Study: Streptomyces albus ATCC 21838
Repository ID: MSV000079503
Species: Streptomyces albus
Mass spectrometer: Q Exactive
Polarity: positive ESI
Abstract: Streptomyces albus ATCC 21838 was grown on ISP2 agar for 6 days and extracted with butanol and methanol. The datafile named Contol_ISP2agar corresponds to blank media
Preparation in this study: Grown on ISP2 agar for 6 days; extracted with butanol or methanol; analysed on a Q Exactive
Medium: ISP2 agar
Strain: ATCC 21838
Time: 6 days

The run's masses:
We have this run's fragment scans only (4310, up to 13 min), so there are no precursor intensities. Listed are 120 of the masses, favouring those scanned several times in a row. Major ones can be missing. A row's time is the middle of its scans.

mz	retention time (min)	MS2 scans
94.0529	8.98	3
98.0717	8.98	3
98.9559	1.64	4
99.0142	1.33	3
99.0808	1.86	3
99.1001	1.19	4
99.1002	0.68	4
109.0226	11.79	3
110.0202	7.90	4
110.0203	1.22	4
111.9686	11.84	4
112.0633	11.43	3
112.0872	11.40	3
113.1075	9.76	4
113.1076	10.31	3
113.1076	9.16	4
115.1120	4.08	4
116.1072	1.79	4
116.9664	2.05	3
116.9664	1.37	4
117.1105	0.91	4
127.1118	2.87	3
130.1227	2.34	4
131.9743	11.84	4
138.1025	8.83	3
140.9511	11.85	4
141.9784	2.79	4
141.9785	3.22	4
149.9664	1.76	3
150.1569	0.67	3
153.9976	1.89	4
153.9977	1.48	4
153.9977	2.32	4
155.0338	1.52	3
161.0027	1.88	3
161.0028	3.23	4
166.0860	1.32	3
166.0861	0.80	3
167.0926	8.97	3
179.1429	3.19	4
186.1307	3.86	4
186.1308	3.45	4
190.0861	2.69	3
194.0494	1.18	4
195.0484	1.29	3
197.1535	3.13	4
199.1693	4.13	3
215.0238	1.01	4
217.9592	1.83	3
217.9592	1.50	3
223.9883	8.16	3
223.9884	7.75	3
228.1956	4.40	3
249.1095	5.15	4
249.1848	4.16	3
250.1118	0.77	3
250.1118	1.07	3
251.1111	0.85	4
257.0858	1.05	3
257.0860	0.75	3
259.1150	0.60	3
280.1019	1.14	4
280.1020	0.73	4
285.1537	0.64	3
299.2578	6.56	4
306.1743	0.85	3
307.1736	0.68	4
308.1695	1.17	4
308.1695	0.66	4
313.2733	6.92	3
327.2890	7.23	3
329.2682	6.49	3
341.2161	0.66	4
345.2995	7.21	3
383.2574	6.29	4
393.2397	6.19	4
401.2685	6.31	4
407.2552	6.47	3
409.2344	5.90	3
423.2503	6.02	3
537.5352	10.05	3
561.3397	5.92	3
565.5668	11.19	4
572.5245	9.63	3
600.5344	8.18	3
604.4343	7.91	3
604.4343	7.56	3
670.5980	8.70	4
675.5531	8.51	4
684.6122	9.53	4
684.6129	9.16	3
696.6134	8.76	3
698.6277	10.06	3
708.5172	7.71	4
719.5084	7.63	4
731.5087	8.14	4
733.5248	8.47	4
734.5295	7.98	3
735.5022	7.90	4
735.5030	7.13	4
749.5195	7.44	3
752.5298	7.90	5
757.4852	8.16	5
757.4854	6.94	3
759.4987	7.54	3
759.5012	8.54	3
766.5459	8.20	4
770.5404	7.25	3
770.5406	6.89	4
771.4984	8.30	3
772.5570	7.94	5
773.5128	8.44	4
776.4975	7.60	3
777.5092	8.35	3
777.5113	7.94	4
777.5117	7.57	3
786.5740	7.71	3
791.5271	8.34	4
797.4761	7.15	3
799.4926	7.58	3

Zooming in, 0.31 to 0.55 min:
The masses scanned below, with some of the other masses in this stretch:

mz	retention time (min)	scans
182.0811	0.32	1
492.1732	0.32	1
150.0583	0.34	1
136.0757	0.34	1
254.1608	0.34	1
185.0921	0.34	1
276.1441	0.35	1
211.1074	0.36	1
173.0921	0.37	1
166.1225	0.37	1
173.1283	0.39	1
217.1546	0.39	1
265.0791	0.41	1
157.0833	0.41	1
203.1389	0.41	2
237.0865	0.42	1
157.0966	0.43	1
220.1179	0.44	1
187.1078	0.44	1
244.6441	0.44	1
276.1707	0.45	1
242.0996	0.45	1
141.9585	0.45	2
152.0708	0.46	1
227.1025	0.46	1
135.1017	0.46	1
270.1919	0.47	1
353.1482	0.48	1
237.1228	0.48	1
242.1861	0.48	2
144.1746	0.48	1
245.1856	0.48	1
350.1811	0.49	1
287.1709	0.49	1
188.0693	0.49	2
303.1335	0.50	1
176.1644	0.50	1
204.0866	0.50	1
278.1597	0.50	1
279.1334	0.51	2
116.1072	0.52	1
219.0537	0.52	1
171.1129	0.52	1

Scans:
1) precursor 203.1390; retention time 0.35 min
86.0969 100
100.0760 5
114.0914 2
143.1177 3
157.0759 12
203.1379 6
Ion C9H19N2O3+, likely [M+H]+ of C9H18N2O3; structure open. Likely class: Carboxylic acids and derivatives.
Annotated peaks: m/z 86.0969 C5H12N+ loss of C4H7NO3; m/z 100.0760 C5H10NO+ loss of C4H9NO2; m/z 203.1379 C9H19N2O3+ precursor
Chance of each structure for C9H18N2O3 [M+H]+: 0.23 Ala-Ile, CCC(C)C(NC(=O)C(C)N)C(=O)O; 0.04 Ala-Leu, CC(C)CC(NC(=O)C(C)N)C(=O)O; 0.73 not listed

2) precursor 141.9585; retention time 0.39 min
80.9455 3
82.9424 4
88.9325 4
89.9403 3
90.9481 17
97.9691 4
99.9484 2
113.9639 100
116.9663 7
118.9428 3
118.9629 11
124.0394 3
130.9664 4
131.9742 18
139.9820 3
Likely inorganic or metal-containing ion.

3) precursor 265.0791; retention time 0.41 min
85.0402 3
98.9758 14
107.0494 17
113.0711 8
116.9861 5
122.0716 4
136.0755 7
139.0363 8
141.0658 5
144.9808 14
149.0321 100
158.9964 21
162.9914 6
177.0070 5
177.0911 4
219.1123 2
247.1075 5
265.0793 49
Tentatively Thymidine, Cc1cn(C2CC(O)C(CO)O2)c(=O)[nH]c1=O (C10H14N2O5, [M+Na]+).
Annotated peaks: m/z 107.0494 C7H7O+ loss of C3H7N2NaO4; m/z 113.0711 C5H9N2O+ loss of C5H5NaO4; m/z 136.0755 C8H10NO+ loss of C2H4NNaO4; m/z 141.0658 C6H9N2O2+ loss of C4H5NaO3; m/z 149.0321 C5H6N2NaO2+ loss of C5H8O3; m/z 265.0793 C10H14N2NaO5+ precursor
Chance of each structure for C10H14N2O5 [M+Na]+: 0.69 Thymidine, Cc1cn(C2CC(O)C(CO)O2)c(=O)[nH]c1=O; 0.04 Cc1cn(C2OCC(O)C2CO)c(=O)nc1O; 0.27 not listed

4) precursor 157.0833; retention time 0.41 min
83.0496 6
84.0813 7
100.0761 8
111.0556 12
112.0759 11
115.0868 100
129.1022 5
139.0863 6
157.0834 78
Fragments with one fitting formula: 115.0868 C5H11N2O+, 112.0759 C6H10NO+, 111.0556 C5H7N2O+, 100.0761 C5H10NO+, 84.0813 C5H10N+, 83.0496 C5H7O+. No confident formula. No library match.

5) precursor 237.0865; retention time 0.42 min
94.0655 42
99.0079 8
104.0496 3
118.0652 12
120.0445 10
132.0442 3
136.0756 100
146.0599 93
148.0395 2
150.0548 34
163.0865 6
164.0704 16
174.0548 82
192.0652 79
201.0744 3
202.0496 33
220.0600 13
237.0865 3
Formylkynurenine, C11H12N2O4, [M+H]+, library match (level 2). SMILES NC(CC(=O)c1ccccc1NC=O)C(=O)O. Belongs to Organic oxygen compounds > Organooxygen compounds.
Annotated peaks: m/z 94.0655 C6H8N+ loss of C5H5NO4; m/z 99.0079 C4H3O3+ loss of C7H10N2O; m/z 104.0496 C7H6N+ loss of C4H7NO4; m/z 118.0652 C8H8N+ loss of C3H5NO4; m/z 120.0445 C7H6NO+ loss of C4H7NO3; m/z 132.0442 C8H6NO+ loss of C3H7NO3; m/z 136.0756 C8H10NO+ loss of C3H3NO3; m/z 146.0599 C9H8NO+ loss of C2H5NO3; m/z 148.0395 C8H6NO2+ loss of C3H7NO2; m/z 150.0548 C8H8NO2+ loss of C3H5NO2; m/z 163.0865 C9H11N2O+ loss of C2H2O3; m/z 164.0704 C9H10NO2+ loss of C2H3NO2; m/z 174.0548 C10H8NO2+ loss of CH5NO2; m/z 192.0652 C10H10NO3+ loss of CH3NO; m/z 202.0496 C11H8NO3+ loss of H2O + NH3; m/z 220.0600 C11H10NO4+ loss of NH3; m/z 237.0865 C11H13N2O4+ precursor

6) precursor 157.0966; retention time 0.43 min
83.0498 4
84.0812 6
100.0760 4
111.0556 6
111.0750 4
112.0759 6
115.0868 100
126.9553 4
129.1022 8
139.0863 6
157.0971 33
Composition C7H13N2O2+; not identified further.
Annotated peaks: m/z 84.0812 C5H10N+ loss of C2H3NO2; m/z 111.0556 C5H7N2O+ loss of C2H6O; m/z 112.0759 C6H10NO+ loss of CH3NO; m/z 115.0868 C5H11N2O+ loss of C2H2O; m/z 129.1022 C6H13N2O+ loss of CO; m/z 139.0863 C7H11N2O+ loss of H2O; m/z 157.0971 C7H13N2O2+ precursor

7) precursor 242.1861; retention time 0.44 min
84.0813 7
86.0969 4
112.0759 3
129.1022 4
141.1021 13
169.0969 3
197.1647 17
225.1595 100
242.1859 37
Ion C12H24N3O2+, likely [M+H]+ of C12H23N3O2; structure open.
Annotated peaks: m/z 84.0813 C5H10N+ loss of C7H14N2O2; m/z 86.0969 C5H12N+ loss of C7H12N2O2; m/z 129.1022 C6H13N2O+ loss of C6H11NO; m/z 141.1021 C7H13N2O+ loss of C5H11NO; m/z 197.1647 C11H21N2O+ loss of CH3NO; m/z 225.1595 C12H21N2O2+ loss of NH3; m/z 242.1859 C12H24N3O2+ precursor
Chance of each structure for C12H23N3O2 [M+H]+: 0.40 3-(4-aminobutyl)-6-(2-methylpropyl)piperazine-2,5-dione, CC(C)CC1NC(=O)C(CCCCN)NC1=O; 0.10 3-(4-aminobutyl)-6-[(2S)-butan-2-yl]piperazine-2,5-dione, CCC(C)C1NC(=O)C(CCCCN)NC1=O (in silico); 0.50 not listed

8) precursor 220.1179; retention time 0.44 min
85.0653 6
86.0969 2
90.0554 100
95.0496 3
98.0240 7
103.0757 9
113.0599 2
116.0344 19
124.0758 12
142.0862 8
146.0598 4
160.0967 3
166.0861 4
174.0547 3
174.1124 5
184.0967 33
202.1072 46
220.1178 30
Neutral formula C9H17NO5 ([M+H]+); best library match pantothenic acid, SMILES OCC(C)(C)C(O)C(=O)NCCC(=O)O. Class: Organic oxygen compounds > Organooxygen compounds.
Annotated peaks: m/z 85.0653 C5H9O+ loss of C4H9NO4; m/z 86.0969 C5H12N+ loss of C4H6O5; m/z 90.0554 C3H8NO2+ loss of C6H10O3; m/z 95.0496 C6H7O+; m/z 98.0240 C4H4NO2+; m/z 103.0757 C5H11O2+ loss of C4H7NO3; m/z 113.0599 C6H9O2+ loss of C3H9NO3; m/z 116.0344 C4H6NO3+ loss of C5H12O2; m/z 124.0758 C7H10NO+; m/z 142.0862 C7H12NO2+ loss of C2H6O3; m/z 160.0967 C7H14NO3+ loss of C2H4O2; m/z 166.0861 C9H12NO2+ loss of 3 H2O; m/z 174.1124 C8H16NO3+ loss of CH2O2; m/z 184.0967 C9H14NO3+ loss of 2 H2O; m/z 202.1072 C9H16NO4+ loss of H2O; m/z 220.1178 C9H18NO5+ precursor

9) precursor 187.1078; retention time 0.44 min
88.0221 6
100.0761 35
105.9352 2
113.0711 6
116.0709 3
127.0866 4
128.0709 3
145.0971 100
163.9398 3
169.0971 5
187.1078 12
Ion C8H15N2O3+, likely [M+H]+ of C8H14N2O3; structure open.
Annotated peaks: m/z 100.0761 C5H10NO+ loss of C3H5NO2; m/z 113.0711 C5H9N2O+ loss of C3H6O2; m/z 145.0971 C6H13N2O2+ loss of C2H2O; m/z 169.0971 C8H13N2O2+ loss of H2O; m/z 187.1078 C8H15N2O3+ precursor

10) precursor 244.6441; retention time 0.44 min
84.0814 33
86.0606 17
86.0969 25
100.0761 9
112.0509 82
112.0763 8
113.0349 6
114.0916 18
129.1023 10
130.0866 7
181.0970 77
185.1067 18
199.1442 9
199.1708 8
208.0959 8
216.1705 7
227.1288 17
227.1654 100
No confident formula. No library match.

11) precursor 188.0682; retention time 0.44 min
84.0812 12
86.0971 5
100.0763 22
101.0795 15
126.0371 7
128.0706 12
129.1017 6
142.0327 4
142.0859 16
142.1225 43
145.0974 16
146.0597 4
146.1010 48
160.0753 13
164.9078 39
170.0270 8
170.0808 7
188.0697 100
Composition C9H11NNaO2+; not identified further. Another ion of the same compound would help confirm this.

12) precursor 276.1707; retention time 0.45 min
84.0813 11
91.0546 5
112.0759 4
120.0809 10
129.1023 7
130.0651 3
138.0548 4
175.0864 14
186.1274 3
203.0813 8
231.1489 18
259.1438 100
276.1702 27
Ion C15H22N3O2+, likely [M+H]+ of C15H21N3O2; structure open. Likely class: Carboxylic acids and derivatives.
Annotated peaks: m/z 84.0813 C5H10N+ loss of C10H12N2O2; m/z 91.0546 C7H7+ loss of C8H15N3O2; m/z 120.0809 C8H10N+ loss of C7H12N2O2; m/z 129.1023 C6H13N2O+ loss of C9H9NO; m/z 175.0864 C10H11N2O+ loss of C5H11NO; m/z 203.0813 C11H11N2O2+ loss of C4H11N; m/z 231.1489 C14H19N2O+ loss of CH3NO; m/z 259.1438 C15H19N2O2+ loss of NH3; m/z 276.1702 C15H22N3O2+ precursor
Chance of each structure for C15H21N3O2 [M+H]+: 0.39 3-(4-aminobutyl)-6-benzylpiperazine-2,5-dione, NCCCCC1NC(=O)C(Cc2ccccc2)NC1=O; 0.61 not listed

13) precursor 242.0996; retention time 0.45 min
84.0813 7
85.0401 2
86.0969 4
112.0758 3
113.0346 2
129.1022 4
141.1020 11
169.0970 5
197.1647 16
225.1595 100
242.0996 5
Appears at about the same time as scan 8, and the two masses fit one molecule, C9H17NO5, as [M+H]+ there and [M+Na]+ here. So this ion is probably C9H17NNaO5+.

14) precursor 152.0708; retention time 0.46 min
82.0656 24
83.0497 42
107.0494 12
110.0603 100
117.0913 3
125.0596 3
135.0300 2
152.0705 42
Composition C8H10NO2+; not identified further.
Annotated peaks: m/z 82.0656 C5H8N+ loss of C3H2O2; m/z 83.0497 C5H7O+ loss of C3H3NO; m/z 107.0494 C7H7O+ loss of CH3NO; m/z 110.0603 C6H8NO+ loss of C2H2O; m/z 152.0705 C8H10NO2+ precursor

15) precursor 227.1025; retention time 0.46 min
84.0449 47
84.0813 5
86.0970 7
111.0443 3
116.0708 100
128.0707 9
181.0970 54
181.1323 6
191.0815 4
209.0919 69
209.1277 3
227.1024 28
[M+H]+ of C10H14N2O4; a weak lead is PyroGlu-Pro, O=C1CCC(C(=O)N2CCCC2C(=O)O)N1 or something close to it. Likely class: Carboxylic acids and derivatives.
Annotated peaks: m/z 84.0449 C4H6NO+ loss of C6H9NO3; m/z 84.0813 C5H10N+ loss of C5H5NO4; m/z 86.0970 C5H12N+ loss of C5H3NO4; m/z 116.0708 C5H10NO2+ loss of C5H5NO2; m/z 128.0707 C6H10NO2+ loss of C4H5NO2; m/z 181.0970 C9H13N2O2+ loss of CH2O2; m/z 191.0815 C10H11N2O2+ loss of 2 H2O; m/z 209.0919 C10H13N2O3+ loss of H2O; m/z 227.1024 C10H15N2O4+ precursor

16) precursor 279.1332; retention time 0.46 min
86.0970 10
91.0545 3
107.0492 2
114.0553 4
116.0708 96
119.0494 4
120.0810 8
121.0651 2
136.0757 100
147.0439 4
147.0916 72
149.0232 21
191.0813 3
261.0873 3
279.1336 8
Formula C14H18N2O4, ion [M+H]+. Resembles tyrosyl-proline (NC(Cc1ccc(O)cc1)C(=O)N1CCCC1C(=O)O) but not peak for peak; possibly an isomer. Compound class: Carboxylic acids and derivatives.
Annotated peaks: m/z 91.0545 C7H7+ loss of C7H12N2O4; m/z 114.0553 C5H8NO2+ loss of C9H11NO2; m/z 116.0708 C5H10NO2+ loss of C9H9NO2; m/z 119.0494 C8H7O+ loss of C6H12N2O3; m/z 121.0651 C8H9O+ loss of C6H10N2O3; m/z 136.0757 C8H10NO+ loss of C6H9NO3; m/z 147.0439 C9H7O2+ loss of C5H12N2O2; m/z 147.0916 C9H11N2+ loss of C5H8O4; m/z 279.1336 C14H19N2O4+ precursor

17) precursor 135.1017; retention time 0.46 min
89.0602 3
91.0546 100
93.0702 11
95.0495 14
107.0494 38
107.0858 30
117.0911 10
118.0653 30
Ion formula probably C6H15O3+. The call may need more than this one scan.

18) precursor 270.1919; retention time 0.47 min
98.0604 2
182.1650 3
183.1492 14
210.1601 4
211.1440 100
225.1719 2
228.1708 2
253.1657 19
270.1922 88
[M+H]+ of C12H23N5O2; a weak lead is cyclo(L-Leu-Arg), CC(C)CC1NC(=O)C(CCCNC(=N)N)NC1=O or something close to it. Likely class: Carboxylic acids and derivatives.
Annotated peaks: m/z 183.1492 C10H19N2O+ loss of C2H5N3O; m/z 210.1601 C11H20N3O+ loss of CH4N2O; m/z 211.1440 C11H19N2O2+ loss of CH5N3; m/z 253.1657 C12H21N4O2+ loss of NH3; m/z 270.1922 C12H24N5O2+ precursor
Chance of each structure for C12H23N5O2 [M+H]+: 0.44 cyclo(L-Leu-Arg), CC(C)CC1NC(=O)C(CCCNC(=N)N)NC1=O; 0.07 CCC(C)C1NC(=O)C(CCCNC(=N)N)NC1=O (in silico); 0.49 not listed

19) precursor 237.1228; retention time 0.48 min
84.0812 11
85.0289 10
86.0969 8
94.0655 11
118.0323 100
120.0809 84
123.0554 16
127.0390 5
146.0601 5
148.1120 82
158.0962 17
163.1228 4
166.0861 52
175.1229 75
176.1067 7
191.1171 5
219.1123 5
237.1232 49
Ion C12H17N2O3+, likely [M+H]+ of C12H16N2O3; structure open.
Annotated peaks: m/z 84.0812 C5H10N+ loss of C7H7NO3; m/z 85.0289 C4H5O2+ loss of C8H12N2O; m/z 86.0969 C5H12N+ loss of C7H5NO3; m/z 94.0655 C6H8N+ loss of C6H9NO3; m/z 120.0809 C8H10N+ loss of C4H7NO3; m/z 123.0554 C6H7N2O+ loss of C6H10O2; m/z 127.0390 C6H7O3+ loss of C6H10N2; m/z 146.0601 C9H8NO+ loss of C3H9NO2; m/z 148.1120 C10H14N+ loss of C2H3NO3; m/z 158.0962 C11H12N+ loss of CH5NO3; m/z 166.0861 C9H12NO2+ loss of C3H5NO; m/z 175.1229 C11H15N2+ loss of CH2O3; m/z 176.1067 C11H14NO+ loss of CH3NO2; m/z 219.1123 C12H15N2O2+ loss of H2O; m/z 237.1232 C12H17N2O3+ precursor
Chance of each structure for C12H16N2O3 [M+H]+: 0.17 Ala-phe, CC(N)C(=O)NC(Cc1ccccc1)C(=O)O; 0.83 not listed

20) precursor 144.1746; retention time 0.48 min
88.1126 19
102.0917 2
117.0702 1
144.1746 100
Ion C9H22N+, likely [M+H]+ of C9H21N; structure open. Likely class: Organonitrogen compounds.
Annotated peaks: m/z 88.1126 C5H14N+ loss of C4H8; m/z 144.1746 C9H22N+ precursor

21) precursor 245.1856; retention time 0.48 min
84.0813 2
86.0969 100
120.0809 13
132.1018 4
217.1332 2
[M+H]+ of C12H24N2O3; a weak lead is Leucylleucine, CC(C)CC(N)C(=O)NC(CC(C)C)C(=O)O or something close to it. Likely class: Carboxylic acids and derivatives.
Annotated peaks: m/z 86.0969 C5H12N+ loss of C7H13NO3; m/z 120.0809 C8H10N+; m/z 132.1018 C6H14NO2+ loss of C6H11NO

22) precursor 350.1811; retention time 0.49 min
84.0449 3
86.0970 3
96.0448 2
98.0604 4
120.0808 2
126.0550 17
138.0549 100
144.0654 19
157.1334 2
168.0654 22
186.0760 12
Ion C15H28NO8+, likely [M+H]+ of C15H27NO8; structure open. Likely class: Organooxygen compounds.
Annotated peaks: m/z 98.0604 C5H8NO+; m/z 126.0550 C6H8NO2+; m/z 138.0549 C7H8NO2+; m/z 144.0654 C6H10NO3+; m/z 168.0654 C8H10NO3+; m/z 186.0760 C8H12NO4+ loss of C7H16O4

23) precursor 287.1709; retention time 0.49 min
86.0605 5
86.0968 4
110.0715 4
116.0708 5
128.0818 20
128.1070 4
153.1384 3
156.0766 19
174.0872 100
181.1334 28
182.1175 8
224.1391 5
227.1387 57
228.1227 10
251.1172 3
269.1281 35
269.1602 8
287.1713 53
Ion C12H23N4O4+, likely [M+H]+ of C12H22N4O4; structure open. Likely class: Carboxylic acids and derivatives.
Annotated peaks: m/z 86.0605 C4H8NO+; m/z 86.0968 C5H12N+; m/z 116.0708 C5H10NO2+ loss of C7H13N3O2; m/z 128.0818 C5H10N3O+ loss of C7H13NO3; m/z 156.0766 C6H10N3O2+ loss of C6H13NO2; m/z 174.0872 C6H12N3O3+ loss of C6H11NO; m/z 181.1334 C10H17N2O+ loss of C2H6N2O3; m/z 182.1175 C10H16NO2+ loss of C2H7N3O2; m/z 224.1391 C11H18N3O2+ loss of CH5NO2; m/z 227.1387 C11H19N2O3+ loss of CH4N2O; m/z 228.1227 C11H18NO4+ loss of CH5N3; m/z 287.1713 C12H23N4O4+ precursor

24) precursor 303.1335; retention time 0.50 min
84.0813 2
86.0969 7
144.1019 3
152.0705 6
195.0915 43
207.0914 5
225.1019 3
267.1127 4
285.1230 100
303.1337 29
Tentatively Aspergillspin B, OCC(O)C(O)CC(O)c1nccc2c1[nH]c1ccccc12 (C16H18N2O4, [M+H]+).
Annotated peaks: m/z 86.0969 C5H12N+; m/z 152.0705 C8H10NO2+ loss of C8H9NO2; m/z 195.0915 C13H11N2+ loss of C3H8O4; m/z 207.0914 C14H11N2+; m/z 285.1230 C16H17N2O3+ loss of H2O; m/z 303.1337 C16H19N2O4+ precursor
Chance of each structure for C16H18N2O4 [M+H]+: 0.53 Aspergillspin B, OCC(O)C(O)CC(O)c1nccc2c1[nH]c1ccccc12; 0.47 not listed

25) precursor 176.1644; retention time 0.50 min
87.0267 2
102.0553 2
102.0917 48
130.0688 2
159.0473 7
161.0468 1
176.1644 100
Ion C9H22NO2+, likely [M+H]+ of C9H21NO2; structure open.
Annotated peaks: m/z 102.0917 C5H12NO+ loss of C4H10O; m/z 176.1644 C9H22NO2+ precursor

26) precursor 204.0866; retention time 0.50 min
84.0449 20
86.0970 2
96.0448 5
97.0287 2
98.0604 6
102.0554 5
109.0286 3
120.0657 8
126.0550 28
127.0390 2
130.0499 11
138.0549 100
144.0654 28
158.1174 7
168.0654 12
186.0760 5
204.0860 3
Level 2: N-acetylglucosamine | C8H15NO6 | [M+H-H2O]+ | CC(=O)NC1C(O)OC(CO)C(O)C1O Alternative with the same formula: N-Acetyl-D-Mannosamine (CC(=O)NC(C=O)C(O)C(O)C(O)CO). Compound class: Organooxygen compounds.
Annotated peaks: m/z 84.0449 C4H6NO+ loss of C4H8O4; m/z 86.0970 C5H12N+ loss of C3H2O5; m/z 96.0448 C5H6NO+ loss of C3H8O4; m/z 97.0287 C5H5O2+ loss of C3H9NO3; m/z 98.0604 C5H8NO+ loss of C3H6O4; m/z 102.0554 C4H8NO2+ loss of C4H6O3; m/z 109.0286 C6H5O2+; m/z 120.0657 C4H10NO3+ loss of C4H4O2; m/z 126.0550 C6H8NO2+ loss of C2H6O3; m/z 127.0390 C6H7O3+ loss of C2H7NO2; m/z 130.0499 C5H8NO3+ loss of C3H6O2; m/z 138.0549 C7H8NO2+; m/z 144.0654 C6H10NO3+ loss of C2H4O2; m/z 168.0654 C8H10NO3+ loss of 2 H2O; m/z 186.0760 C8H12NO4+ loss of H2O; m/z 204.0860 C8H14NO5+ precursor

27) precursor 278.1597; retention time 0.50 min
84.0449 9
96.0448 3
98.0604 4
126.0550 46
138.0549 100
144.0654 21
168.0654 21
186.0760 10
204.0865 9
Ion C12H24NO6+, likely [M+H]+ of C12H23NO6; structure open. Likely class: Organooxygen compounds.
Annotated peaks: m/z 84.0449 C4H6NO+ loss of C8H18O5; m/z 98.0604 C5H8NO+ loss of C7H16O5; m/z 126.0550 C6H8NO2+; m/z 138.0549 C7H8NO2+; m/z 144.0654 C6H10NO3+ loss of C6H14O3; m/z 204.0865 C8H14NO5+ loss of C4H10O
Chance of each structure for C12H23NO6 [M+H]+: 0.07 CCCCOC1OC(CO)C(O)C(O)C1NC(C)=O; 0.06 CCC(C)OC1OC(CO)C(O)C(O)C1NC(C)=O; 0.87 not listed

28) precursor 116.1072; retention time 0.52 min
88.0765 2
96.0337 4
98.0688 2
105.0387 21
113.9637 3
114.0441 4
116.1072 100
Ion formula probably C6H14NO+.

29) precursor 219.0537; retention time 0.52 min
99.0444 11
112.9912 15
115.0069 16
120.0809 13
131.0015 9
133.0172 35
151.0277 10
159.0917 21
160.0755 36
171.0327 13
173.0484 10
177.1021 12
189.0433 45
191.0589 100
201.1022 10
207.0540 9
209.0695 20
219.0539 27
Likely calcium adduct ion: CaC7H15O5+.

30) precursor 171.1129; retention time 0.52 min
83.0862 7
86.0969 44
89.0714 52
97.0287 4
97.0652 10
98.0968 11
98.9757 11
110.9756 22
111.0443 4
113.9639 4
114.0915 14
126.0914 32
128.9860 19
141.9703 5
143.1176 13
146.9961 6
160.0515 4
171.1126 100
Ion C8H15N2O2+, likely [M+H]+ of C8H14N2O2; structure open. Likely class: Carboxylic acids and derivatives.
Annotated peaks: m/z 83.0862 C6H11+ loss of C2H4N2O2; m/z 86.0969 C5H12N+ loss of C3H3NO2; m/z 89.0714 C3H9N2O+ loss of C5H6O; m/z 97.0287 C5H5O2+ loss of C3H10N2; m/z 97.0652 C6H9O+ loss of C2H6N2O; m/z 98.0968 C6H12N+ loss of C2H3NO2; m/z 111.0443 C6H7O2+ loss of C2H8N2; m/z 114.0915 C6H12NO+ loss of C2H3NO; m/z 126.0914 C7H12NO+ loss of CH3NO; m/z 143.1176 C7H15N2O+ loss of CO; m/z 171.1126 C8H15N2O2+ precursor
Chance of each structure for C8H14N2O2 [M+H]+: 0.21 Levetiracetam, CCC(C(N)=O)N1CCCC1=O; 0.08 3-butylpiperazine-2,5-dione, CCCCC1NC(=O)CNC1=O; 0.08 3-(2-methylpropyl)piperazine-2,5-dione, CC(C)CC1NC(=O)CNC1=O; 0.63 not listed

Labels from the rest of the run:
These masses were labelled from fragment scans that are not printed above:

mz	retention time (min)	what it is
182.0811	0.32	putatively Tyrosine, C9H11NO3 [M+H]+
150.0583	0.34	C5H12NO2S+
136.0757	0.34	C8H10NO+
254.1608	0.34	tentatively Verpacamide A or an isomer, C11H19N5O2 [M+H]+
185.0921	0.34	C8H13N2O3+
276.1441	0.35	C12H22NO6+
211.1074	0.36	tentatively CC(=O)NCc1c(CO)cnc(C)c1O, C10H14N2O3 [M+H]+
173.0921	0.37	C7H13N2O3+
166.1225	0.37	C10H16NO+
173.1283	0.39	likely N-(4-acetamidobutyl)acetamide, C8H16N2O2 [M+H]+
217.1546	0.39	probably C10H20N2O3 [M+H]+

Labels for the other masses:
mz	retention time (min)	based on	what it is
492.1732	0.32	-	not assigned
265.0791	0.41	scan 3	tentatively Thymidine, C10H14N2O5 [M+Na]+
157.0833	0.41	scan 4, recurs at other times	not assigned (perhaps background, or a peak's tail)
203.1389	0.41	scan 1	probably C9H18N2O3 [M+H]+
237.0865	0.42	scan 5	putatively Formylkynurenine, C11H12N2O4 [M+H]+
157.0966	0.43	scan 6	C7H13N2O2+
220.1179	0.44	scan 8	putatively pantothenic acid, C9H17NO5 [M+H]+
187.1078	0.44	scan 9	probably C8H14N2O3 [M+H]+
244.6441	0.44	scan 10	not assigned
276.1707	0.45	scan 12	probably C15H21N3O2 [M+H]+
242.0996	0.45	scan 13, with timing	probably [M+Na]+ of the molecule that gives 220.1179 (putatively pantothenic acid)
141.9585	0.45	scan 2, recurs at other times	probably an inorganic or metal-containing ion (perhaps background, or a peak's tail)
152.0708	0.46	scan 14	C8H10NO2+
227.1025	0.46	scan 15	tentatively PyroGlu-Pro or an isomer, C10H14N2O4 [M+H]+
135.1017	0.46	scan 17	tentatively C6H15O3+
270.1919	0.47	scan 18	tentatively cyclo(L-Leu-Arg) or an isomer, C12H23N5O2 [M+H]+
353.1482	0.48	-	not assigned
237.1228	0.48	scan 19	probably C12H16N2O3 [M+H]+
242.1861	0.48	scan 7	probably C12H23N3O2 [M+H]+
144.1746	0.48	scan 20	probably C9H21N [M+H]+
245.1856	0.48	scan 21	tentatively Leucylleucine or an isomer, C12H24N2O3 [M+H]+
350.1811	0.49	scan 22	probably C15H27NO8 [M+H]+
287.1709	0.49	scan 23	probably C12H22N4O4 [M+H]+
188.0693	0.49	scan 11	probably C9H11NNaO2+
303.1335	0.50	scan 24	tentatively Aspergillspin B, C16H18N2O4 [M+H]+
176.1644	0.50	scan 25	probably C9H21NO2 [M+H]+
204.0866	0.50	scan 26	putatively N-acetylglucosamine or an isomer, C8H15NO6 [M+H-H2O]+
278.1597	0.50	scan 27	probably C12H23NO6 [M+H]+
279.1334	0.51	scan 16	tentatively tyrosyl-proline or an isomer, C14H18N2O4 [M+H]+
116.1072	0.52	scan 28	tentatively C6H14NO+
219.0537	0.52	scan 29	probably a calcium adduct ion
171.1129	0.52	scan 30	probably C8H14N2O2 [M+H]+

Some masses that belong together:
- At 0.44 min, 2 masses probably come from one molecule, putatively pantothenic acid (C9H17NO5): 220.1179 [M+H]+ and 242.0996 [M+Na]+.